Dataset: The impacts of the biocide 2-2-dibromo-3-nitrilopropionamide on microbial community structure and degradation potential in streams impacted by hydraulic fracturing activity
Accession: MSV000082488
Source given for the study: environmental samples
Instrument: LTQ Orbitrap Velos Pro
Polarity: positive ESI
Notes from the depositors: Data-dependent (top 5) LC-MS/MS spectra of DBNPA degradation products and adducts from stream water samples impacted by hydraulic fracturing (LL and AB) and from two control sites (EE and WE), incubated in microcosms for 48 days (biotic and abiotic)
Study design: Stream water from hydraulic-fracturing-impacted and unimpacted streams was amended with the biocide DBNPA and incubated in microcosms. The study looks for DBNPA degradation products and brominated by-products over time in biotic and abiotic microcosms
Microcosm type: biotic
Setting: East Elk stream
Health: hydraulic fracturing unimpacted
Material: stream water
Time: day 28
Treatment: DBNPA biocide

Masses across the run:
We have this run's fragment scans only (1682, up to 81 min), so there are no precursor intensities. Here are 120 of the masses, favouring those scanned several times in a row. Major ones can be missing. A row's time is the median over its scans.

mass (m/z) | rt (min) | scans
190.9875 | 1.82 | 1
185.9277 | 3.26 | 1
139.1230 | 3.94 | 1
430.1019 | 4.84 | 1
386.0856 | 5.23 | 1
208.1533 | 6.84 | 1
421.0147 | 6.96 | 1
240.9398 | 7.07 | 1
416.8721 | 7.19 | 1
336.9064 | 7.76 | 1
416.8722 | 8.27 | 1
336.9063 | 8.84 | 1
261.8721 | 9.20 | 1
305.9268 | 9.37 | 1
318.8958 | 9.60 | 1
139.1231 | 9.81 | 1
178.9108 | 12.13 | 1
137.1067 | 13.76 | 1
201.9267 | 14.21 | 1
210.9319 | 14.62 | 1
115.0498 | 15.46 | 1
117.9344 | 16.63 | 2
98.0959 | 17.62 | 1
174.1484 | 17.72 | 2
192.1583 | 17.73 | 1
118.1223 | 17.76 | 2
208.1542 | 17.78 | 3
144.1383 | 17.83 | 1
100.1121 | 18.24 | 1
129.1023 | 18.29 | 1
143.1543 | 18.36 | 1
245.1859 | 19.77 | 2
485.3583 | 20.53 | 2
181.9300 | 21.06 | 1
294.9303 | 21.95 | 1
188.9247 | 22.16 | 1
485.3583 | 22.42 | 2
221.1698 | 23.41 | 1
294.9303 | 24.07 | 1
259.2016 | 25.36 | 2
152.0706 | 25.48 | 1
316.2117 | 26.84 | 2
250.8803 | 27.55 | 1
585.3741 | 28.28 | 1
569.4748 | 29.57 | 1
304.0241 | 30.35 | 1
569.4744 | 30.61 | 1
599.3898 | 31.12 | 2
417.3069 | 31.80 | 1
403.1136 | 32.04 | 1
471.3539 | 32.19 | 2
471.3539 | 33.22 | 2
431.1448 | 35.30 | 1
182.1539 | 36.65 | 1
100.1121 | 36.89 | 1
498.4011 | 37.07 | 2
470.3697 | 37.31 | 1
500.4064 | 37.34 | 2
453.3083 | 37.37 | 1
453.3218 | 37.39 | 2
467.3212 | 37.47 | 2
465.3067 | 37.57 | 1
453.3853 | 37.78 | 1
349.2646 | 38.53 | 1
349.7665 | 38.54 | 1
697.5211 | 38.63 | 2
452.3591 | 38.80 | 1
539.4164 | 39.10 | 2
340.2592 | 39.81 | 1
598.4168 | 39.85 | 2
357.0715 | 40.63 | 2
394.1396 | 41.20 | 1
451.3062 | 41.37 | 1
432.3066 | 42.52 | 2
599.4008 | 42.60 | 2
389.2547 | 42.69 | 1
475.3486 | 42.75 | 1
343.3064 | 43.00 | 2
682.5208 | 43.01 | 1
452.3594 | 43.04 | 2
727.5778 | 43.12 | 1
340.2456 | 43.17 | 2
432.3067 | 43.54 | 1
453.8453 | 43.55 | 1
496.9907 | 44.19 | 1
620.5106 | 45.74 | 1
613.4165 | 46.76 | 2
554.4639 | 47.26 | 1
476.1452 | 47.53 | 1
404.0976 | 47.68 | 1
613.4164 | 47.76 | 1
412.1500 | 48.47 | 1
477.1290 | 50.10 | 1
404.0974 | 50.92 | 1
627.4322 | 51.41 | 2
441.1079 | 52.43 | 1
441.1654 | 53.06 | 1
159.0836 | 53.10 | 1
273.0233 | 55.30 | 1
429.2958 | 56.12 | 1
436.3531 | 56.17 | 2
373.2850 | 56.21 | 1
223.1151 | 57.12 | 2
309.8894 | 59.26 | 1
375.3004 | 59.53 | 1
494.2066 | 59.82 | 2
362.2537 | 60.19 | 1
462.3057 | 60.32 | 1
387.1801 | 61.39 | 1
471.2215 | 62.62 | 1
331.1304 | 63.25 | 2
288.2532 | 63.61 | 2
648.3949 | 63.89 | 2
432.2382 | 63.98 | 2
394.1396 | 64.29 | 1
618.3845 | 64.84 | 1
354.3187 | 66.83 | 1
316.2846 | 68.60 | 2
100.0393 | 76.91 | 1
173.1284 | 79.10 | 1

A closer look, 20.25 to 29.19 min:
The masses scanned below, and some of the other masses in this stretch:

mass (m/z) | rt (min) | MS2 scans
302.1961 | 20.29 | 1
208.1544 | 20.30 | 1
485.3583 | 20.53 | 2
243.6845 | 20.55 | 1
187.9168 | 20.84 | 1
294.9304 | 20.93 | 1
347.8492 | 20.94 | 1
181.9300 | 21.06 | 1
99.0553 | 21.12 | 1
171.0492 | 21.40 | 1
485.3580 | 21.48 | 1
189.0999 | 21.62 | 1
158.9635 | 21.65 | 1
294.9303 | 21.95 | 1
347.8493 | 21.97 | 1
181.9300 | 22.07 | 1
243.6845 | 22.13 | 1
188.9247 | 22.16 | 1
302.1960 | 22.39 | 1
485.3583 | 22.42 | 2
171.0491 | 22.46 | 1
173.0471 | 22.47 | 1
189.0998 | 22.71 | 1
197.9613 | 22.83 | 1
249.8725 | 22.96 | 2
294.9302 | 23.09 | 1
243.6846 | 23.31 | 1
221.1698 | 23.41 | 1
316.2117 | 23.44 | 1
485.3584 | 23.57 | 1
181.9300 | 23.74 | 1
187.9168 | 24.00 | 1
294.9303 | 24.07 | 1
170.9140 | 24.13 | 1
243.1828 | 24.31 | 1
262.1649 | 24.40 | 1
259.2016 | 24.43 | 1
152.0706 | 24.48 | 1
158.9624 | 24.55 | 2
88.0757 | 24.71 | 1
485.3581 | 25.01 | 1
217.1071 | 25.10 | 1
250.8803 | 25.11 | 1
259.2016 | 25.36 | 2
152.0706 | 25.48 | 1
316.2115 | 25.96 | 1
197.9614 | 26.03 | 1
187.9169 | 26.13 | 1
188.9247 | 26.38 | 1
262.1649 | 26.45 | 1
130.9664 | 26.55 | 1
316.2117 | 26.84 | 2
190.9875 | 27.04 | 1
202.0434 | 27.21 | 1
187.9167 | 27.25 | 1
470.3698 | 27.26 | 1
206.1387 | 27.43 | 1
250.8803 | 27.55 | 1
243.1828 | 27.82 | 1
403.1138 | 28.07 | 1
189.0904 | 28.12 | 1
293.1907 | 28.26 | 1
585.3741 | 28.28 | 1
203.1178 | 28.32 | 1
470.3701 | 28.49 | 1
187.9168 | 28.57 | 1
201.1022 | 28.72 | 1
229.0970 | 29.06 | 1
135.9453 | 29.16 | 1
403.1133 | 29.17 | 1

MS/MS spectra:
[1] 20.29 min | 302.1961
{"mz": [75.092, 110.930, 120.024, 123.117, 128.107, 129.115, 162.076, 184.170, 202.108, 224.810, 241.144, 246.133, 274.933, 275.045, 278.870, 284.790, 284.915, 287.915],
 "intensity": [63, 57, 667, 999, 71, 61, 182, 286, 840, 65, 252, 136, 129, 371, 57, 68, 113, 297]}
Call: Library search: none. No confident formula. Neutral losses: C4H8 to 246.133.

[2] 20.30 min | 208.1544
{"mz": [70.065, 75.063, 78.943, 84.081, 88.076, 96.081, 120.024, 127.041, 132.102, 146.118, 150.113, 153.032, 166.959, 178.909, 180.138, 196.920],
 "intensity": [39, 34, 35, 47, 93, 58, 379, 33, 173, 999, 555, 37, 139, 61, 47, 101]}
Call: Likely formula C9H21NO4 ([M+H]+, ion C9H22NO4+). (p = 0.89).
Fragment ions: 84.081 C5H10N+; 88.076 C4H10NO+; 96.081 C6H10N+; 132.102 C6H14NO2+; 146.118 C7H16NO2+; 150.113 C6H16NO3+

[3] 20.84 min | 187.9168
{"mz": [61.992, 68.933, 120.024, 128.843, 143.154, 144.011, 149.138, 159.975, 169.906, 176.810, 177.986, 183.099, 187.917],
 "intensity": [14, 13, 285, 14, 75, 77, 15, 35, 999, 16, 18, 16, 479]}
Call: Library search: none. No confident formula. Neutral losses: H2O to 169.906.

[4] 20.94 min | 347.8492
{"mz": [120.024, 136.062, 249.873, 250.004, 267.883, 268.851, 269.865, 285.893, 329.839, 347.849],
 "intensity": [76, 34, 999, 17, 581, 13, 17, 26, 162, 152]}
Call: Likely inorganic or metal-containing ion. (p = 0.80)

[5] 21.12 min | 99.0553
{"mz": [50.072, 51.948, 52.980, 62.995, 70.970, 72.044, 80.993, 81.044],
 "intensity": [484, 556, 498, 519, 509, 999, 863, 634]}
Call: Likely formula C4H6N2O ([M+H]+, ion C4H7N2O+). Much of the strong signal is not assigned to this ion.

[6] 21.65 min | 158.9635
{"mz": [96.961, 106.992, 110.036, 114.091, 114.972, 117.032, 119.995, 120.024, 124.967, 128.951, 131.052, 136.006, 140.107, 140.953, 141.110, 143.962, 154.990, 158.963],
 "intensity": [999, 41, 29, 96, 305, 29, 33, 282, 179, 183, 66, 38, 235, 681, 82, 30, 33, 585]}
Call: Likely salt cluster ion. (p = 0.80)

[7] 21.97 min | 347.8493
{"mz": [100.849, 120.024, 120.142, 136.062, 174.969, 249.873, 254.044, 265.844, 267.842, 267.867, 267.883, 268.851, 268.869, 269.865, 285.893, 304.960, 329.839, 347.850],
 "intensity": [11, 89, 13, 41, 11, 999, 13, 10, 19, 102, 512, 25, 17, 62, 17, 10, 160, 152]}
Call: Likely inorganic or metal-containing ion. (p = 0.80)

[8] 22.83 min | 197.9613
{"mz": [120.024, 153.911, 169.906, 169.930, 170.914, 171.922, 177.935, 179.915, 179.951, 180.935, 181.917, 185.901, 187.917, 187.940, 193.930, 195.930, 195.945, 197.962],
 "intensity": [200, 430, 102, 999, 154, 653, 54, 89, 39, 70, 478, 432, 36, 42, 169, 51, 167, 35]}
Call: Likely inorganic or metal-containing ion. (p = 0.80)

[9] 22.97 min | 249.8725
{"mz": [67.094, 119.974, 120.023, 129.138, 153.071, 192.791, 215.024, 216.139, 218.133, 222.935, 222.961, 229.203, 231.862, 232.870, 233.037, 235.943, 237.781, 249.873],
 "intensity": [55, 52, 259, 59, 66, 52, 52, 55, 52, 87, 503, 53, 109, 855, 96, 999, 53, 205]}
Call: Likely inorganic or metal-containing ion. (p = 0.80)

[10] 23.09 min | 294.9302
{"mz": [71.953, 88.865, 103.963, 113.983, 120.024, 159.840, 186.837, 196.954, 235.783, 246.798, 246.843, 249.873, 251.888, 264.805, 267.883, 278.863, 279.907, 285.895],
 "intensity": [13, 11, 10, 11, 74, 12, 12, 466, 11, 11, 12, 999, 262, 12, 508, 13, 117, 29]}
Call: Likely inorganic or metal-containing ion. (p = 0.80)

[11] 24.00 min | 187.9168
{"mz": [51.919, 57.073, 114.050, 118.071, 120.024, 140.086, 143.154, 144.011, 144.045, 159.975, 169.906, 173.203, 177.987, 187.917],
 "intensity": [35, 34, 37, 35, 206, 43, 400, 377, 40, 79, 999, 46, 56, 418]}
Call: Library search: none. No confident formula. Neutral losses: H2O to 169.906.

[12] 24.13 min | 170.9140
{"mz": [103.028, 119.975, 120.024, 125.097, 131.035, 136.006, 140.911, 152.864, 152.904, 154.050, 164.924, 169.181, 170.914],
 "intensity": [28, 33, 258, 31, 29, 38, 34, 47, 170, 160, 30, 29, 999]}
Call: Likely inorganic or metal-containing ion. A better scan would help confirm this. (p = 0.64)

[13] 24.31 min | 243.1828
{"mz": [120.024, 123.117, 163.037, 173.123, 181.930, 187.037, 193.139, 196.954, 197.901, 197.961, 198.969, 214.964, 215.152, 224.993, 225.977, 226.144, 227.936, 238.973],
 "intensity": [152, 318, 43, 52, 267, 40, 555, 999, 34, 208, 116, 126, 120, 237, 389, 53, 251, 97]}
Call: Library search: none. No confident formula. Neutral losses: C2H4 to 215.152.

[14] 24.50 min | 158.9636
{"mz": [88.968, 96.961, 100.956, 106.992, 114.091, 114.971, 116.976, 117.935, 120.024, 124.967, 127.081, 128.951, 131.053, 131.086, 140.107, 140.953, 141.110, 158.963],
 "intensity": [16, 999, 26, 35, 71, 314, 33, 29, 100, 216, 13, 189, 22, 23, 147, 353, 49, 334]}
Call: Likely salt cluster ion. (p = 0.80)

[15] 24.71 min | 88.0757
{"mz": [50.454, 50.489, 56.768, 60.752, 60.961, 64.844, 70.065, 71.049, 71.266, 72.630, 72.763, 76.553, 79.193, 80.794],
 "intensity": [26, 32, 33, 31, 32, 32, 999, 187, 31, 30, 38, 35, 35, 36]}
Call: Likely formula C4H9NO ([M+H]+, ion C4H10NO+). (p = 0.93).
Ranked candidates for C4H9NO [M+H]+: 3-amino-2-methylprop-2-en-1-ol, CC(=CN)CO, p=0.18; 3-aminobut-3-en-2-ol, C=C(N)C(C)O, p=0.14; 2-methylazetidin-2-ol, CC1(O)CCN1, p=0.10; 2-(1-Aziridinyl)ethanol, OCCN1CC1, p=0.06; other, p=0.52
Fragment ions: 70.065 C4H8N+; 71.049 C4H7O+

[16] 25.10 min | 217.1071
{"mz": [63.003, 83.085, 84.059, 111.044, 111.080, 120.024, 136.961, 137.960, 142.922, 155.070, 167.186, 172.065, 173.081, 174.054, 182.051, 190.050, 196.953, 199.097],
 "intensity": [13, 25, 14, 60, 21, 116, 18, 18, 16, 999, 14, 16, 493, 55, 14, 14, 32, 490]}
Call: Tentative composition C10H17O5+. This spectrum alone may not be enough to confirm it. (p = 0.77).
Ranked candidates: bis(2-hydroxyethyl) hexanedioate, O=C(CCCCC(=O)OCCO)OCCO as [M+H-H2O]+, p=0.10; Lactone G (AA-DEG), O=C1CCCCC(=O)OCCOCCO1 as [M+H]+, p=0.10; 6-[2-(2-hydroxyethoxy)ethoxy]-6-oxohexanoic acid, O=C(O)CCCCC(=O)OCCOCCO as [M+H-H2O]+, p=0.07; other, p=0.73
Fragment ions: 111.044 C6H7O2+; 155.070 C8H11O3+; 173.081 C8H13O4+; 199.097 C10H15O4+

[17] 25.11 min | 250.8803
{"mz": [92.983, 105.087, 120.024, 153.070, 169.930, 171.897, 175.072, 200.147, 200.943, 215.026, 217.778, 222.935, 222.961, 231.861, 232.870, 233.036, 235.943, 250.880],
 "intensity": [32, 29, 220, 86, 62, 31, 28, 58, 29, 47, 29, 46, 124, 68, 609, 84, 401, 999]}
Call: Likely inorganic or metal-containing ion. (p = 0.80)

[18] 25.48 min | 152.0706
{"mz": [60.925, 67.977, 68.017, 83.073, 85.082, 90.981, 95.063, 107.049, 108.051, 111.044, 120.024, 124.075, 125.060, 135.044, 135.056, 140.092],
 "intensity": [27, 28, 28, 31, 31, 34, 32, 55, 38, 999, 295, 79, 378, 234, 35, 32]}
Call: The ion is C8H10NO2+. (p = 1.00).
Fragment ions: 107.049 C7H7O+; 111.044 C6H7O2+; 124.075 C7H10NO+; 125.060 C7H9O2+; 135.044 C8H7O2+

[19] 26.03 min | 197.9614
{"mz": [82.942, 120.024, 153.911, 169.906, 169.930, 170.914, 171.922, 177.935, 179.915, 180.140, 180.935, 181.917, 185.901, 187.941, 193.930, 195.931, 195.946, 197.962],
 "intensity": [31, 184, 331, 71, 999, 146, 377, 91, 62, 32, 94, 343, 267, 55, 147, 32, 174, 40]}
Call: Likely inorganic or metal-containing ion. (p = 0.80)

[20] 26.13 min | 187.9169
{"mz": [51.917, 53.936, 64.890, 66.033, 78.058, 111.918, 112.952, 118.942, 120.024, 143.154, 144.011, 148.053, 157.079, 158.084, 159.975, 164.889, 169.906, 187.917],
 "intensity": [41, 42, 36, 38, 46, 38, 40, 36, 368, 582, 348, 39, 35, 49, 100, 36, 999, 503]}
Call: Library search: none. No confident formula. Neutral losses: H2O to 169.906.

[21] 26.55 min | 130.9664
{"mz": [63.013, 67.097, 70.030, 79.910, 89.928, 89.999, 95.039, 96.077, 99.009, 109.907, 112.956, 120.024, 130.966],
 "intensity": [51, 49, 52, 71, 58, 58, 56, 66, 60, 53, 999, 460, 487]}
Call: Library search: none. No confident formula. Neutral losses: H2O to 112.956.

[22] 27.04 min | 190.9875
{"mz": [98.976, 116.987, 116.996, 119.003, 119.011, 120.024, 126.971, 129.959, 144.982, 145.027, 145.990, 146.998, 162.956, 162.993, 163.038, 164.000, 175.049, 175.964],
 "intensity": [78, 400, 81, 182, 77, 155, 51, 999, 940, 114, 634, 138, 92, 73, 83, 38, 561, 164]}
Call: Reads as iron adduct ion (FeC4H9NO4+). (p = 0.97)

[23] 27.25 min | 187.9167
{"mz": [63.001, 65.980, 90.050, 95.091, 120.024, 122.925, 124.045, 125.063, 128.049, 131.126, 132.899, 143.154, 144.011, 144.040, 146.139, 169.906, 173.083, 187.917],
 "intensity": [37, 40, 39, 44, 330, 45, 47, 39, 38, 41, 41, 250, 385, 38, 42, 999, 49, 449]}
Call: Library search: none. No confident formula. Neutral losses: H2O to 169.906.

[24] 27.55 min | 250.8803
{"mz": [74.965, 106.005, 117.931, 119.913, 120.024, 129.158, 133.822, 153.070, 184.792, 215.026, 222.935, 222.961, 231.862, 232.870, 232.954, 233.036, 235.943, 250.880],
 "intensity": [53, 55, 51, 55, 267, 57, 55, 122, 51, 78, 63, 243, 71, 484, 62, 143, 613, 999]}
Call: Likely inorganic or metal-containing ion. (p = 0.80)

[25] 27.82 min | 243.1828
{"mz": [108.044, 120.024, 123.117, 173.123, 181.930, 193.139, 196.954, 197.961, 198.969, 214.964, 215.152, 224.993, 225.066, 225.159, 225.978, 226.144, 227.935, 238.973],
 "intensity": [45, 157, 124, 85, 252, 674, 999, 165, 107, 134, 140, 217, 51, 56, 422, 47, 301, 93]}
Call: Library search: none. No confident formula. Neutral losses: C2H4 to 215.152.

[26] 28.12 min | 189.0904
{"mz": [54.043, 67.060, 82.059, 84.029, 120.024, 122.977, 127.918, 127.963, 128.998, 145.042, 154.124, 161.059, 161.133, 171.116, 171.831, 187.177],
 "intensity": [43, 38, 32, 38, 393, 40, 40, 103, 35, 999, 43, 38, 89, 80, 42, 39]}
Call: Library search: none. No confident formula.

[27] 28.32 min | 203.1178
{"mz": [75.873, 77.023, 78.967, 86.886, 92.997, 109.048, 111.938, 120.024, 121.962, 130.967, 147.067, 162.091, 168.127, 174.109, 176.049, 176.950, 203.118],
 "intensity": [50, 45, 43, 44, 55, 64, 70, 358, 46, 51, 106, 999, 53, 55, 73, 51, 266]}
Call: Tentative composition C12H15N2O+. (p = 0.68).
Fragment ions: 147.067 C9H9NO+•; 162.091 C10H12NO+; 203.118 precursor

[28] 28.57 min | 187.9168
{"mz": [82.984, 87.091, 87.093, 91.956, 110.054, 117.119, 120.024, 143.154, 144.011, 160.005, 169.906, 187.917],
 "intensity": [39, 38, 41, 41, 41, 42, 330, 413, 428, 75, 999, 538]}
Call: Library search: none. No confident formula. Neutral losses: H2O to 169.906.

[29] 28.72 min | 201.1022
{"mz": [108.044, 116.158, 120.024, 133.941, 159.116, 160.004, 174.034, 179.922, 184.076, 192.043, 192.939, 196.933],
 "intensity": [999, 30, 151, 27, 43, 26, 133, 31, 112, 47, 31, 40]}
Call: Tentative composition C12H13N2O+. This spectrum alone may not be enough to confirm it. (p = 0.60).
Ranked candidates for C12H12N2O [M+H]+: 4,4`-Oxydianiline, Nc1ccc(Oc2ccc(N)cc2)cc1, p=0.27; other, p=0.73
Fragment ions: 108.044 C6H6NO+; 184.076 C12H10NO+

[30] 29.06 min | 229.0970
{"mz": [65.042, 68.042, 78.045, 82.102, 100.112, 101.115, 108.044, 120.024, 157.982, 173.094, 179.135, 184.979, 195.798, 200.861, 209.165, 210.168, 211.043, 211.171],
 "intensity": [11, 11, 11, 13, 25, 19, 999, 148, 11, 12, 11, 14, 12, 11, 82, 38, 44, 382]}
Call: Tentative composition C13H13N2O2+. (p = 0.65).
Fragment ions: 108.044 C6H6NO+

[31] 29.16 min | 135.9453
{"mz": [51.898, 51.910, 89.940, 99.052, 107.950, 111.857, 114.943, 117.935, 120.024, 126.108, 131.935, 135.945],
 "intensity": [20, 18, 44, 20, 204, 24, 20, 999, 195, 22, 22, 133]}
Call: Likely inorganic or metal-containing ion. (p = 0.80)

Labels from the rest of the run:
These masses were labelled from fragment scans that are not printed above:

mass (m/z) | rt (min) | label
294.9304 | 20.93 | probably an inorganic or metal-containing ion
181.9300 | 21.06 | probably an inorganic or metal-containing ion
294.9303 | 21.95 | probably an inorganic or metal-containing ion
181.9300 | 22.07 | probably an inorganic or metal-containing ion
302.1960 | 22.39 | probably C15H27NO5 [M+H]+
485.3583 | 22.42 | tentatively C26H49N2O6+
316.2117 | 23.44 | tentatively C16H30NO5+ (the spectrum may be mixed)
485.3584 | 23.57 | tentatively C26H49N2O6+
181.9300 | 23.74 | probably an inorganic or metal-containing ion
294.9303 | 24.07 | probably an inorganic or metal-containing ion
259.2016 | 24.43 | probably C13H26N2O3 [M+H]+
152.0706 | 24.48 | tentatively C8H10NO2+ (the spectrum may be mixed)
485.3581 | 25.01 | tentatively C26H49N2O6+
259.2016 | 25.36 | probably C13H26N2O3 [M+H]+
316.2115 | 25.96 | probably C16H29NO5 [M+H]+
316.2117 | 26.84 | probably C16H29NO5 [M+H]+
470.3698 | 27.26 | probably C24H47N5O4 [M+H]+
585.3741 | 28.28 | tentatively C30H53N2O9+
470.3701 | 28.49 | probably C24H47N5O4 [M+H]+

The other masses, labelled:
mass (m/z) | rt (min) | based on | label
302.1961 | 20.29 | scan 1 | unknown
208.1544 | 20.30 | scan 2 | probably C9H21NO4 [M+H]+
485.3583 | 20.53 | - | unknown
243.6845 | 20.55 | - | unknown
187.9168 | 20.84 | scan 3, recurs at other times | unknown (perhaps background, or a peak's tail)
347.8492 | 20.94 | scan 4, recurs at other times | probably an inorganic or metal-containing ion (perhaps background, or a peak's tail)
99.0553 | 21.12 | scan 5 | probably C4H6N2O [M+H]+ (the spectrum may be mixed)
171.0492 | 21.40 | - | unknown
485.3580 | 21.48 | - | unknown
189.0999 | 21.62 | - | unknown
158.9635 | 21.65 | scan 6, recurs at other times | probably a salt cluster ion (perhaps background, or a peak's tail)
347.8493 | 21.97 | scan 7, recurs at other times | probably an inorganic or metal-containing ion (perhaps background, or a peak's tail)
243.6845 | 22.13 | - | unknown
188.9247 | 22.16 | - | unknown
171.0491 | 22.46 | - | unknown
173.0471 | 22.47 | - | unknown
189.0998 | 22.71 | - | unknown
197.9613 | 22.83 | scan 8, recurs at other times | probably an inorganic or metal-containing ion (perhaps background, or a peak's tail)
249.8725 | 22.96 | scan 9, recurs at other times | probably an inorganic or metal-containing ion (perhaps background, or a peak's tail)
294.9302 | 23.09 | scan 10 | probably an inorganic or metal-containing ion
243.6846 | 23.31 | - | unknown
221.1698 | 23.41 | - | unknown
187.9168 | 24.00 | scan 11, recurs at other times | unknown (perhaps background, or a peak's tail)
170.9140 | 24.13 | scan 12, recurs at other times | probably an inorganic or metal-containing ion (perhaps background, or a peak's tail)
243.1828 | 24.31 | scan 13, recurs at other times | unknown (perhaps background, or a peak's tail)
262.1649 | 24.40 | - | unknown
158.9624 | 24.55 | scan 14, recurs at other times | probably a salt cluster ion (perhaps background, or a peak's tail)
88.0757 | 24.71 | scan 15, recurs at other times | probably C4H9NO [M+H]+ (perhaps background, or a peak's tail)
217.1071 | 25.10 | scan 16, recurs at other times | tentatively C10H17O5+ (perhaps background, or a peak's tail)
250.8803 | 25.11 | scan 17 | probably an inorganic or metal-containing ion
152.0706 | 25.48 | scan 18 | C8H10NO2+
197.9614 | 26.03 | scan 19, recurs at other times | probably an inorganic or metal-containing ion (perhaps background, or a peak's tail)
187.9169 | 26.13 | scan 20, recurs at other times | unknown (perhaps background, or a peak's tail)
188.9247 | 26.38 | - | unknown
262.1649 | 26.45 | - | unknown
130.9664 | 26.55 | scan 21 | unknown
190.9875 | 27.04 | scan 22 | probably an iron adduct ion
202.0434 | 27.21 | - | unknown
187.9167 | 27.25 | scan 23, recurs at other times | unknown (perhaps background, or a peak's tail)
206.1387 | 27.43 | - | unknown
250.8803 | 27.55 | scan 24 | probably an inorganic or metal-containing ion
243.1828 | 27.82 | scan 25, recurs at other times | unknown (perhaps background, or a peak's tail)
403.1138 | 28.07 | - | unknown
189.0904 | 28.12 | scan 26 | unknown
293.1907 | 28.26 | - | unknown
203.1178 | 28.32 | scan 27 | tentatively C12H15N2O+
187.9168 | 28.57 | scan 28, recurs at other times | unknown (perhaps background, or a peak's tail)
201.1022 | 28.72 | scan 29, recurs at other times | tentatively C12H13N2O+ (perhaps background, or a peak's tail)
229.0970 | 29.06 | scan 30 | tentatively C13H13N2O2+
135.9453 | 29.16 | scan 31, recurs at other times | probably an inorganic or metal-containing ion (perhaps background, or a peak's tail)
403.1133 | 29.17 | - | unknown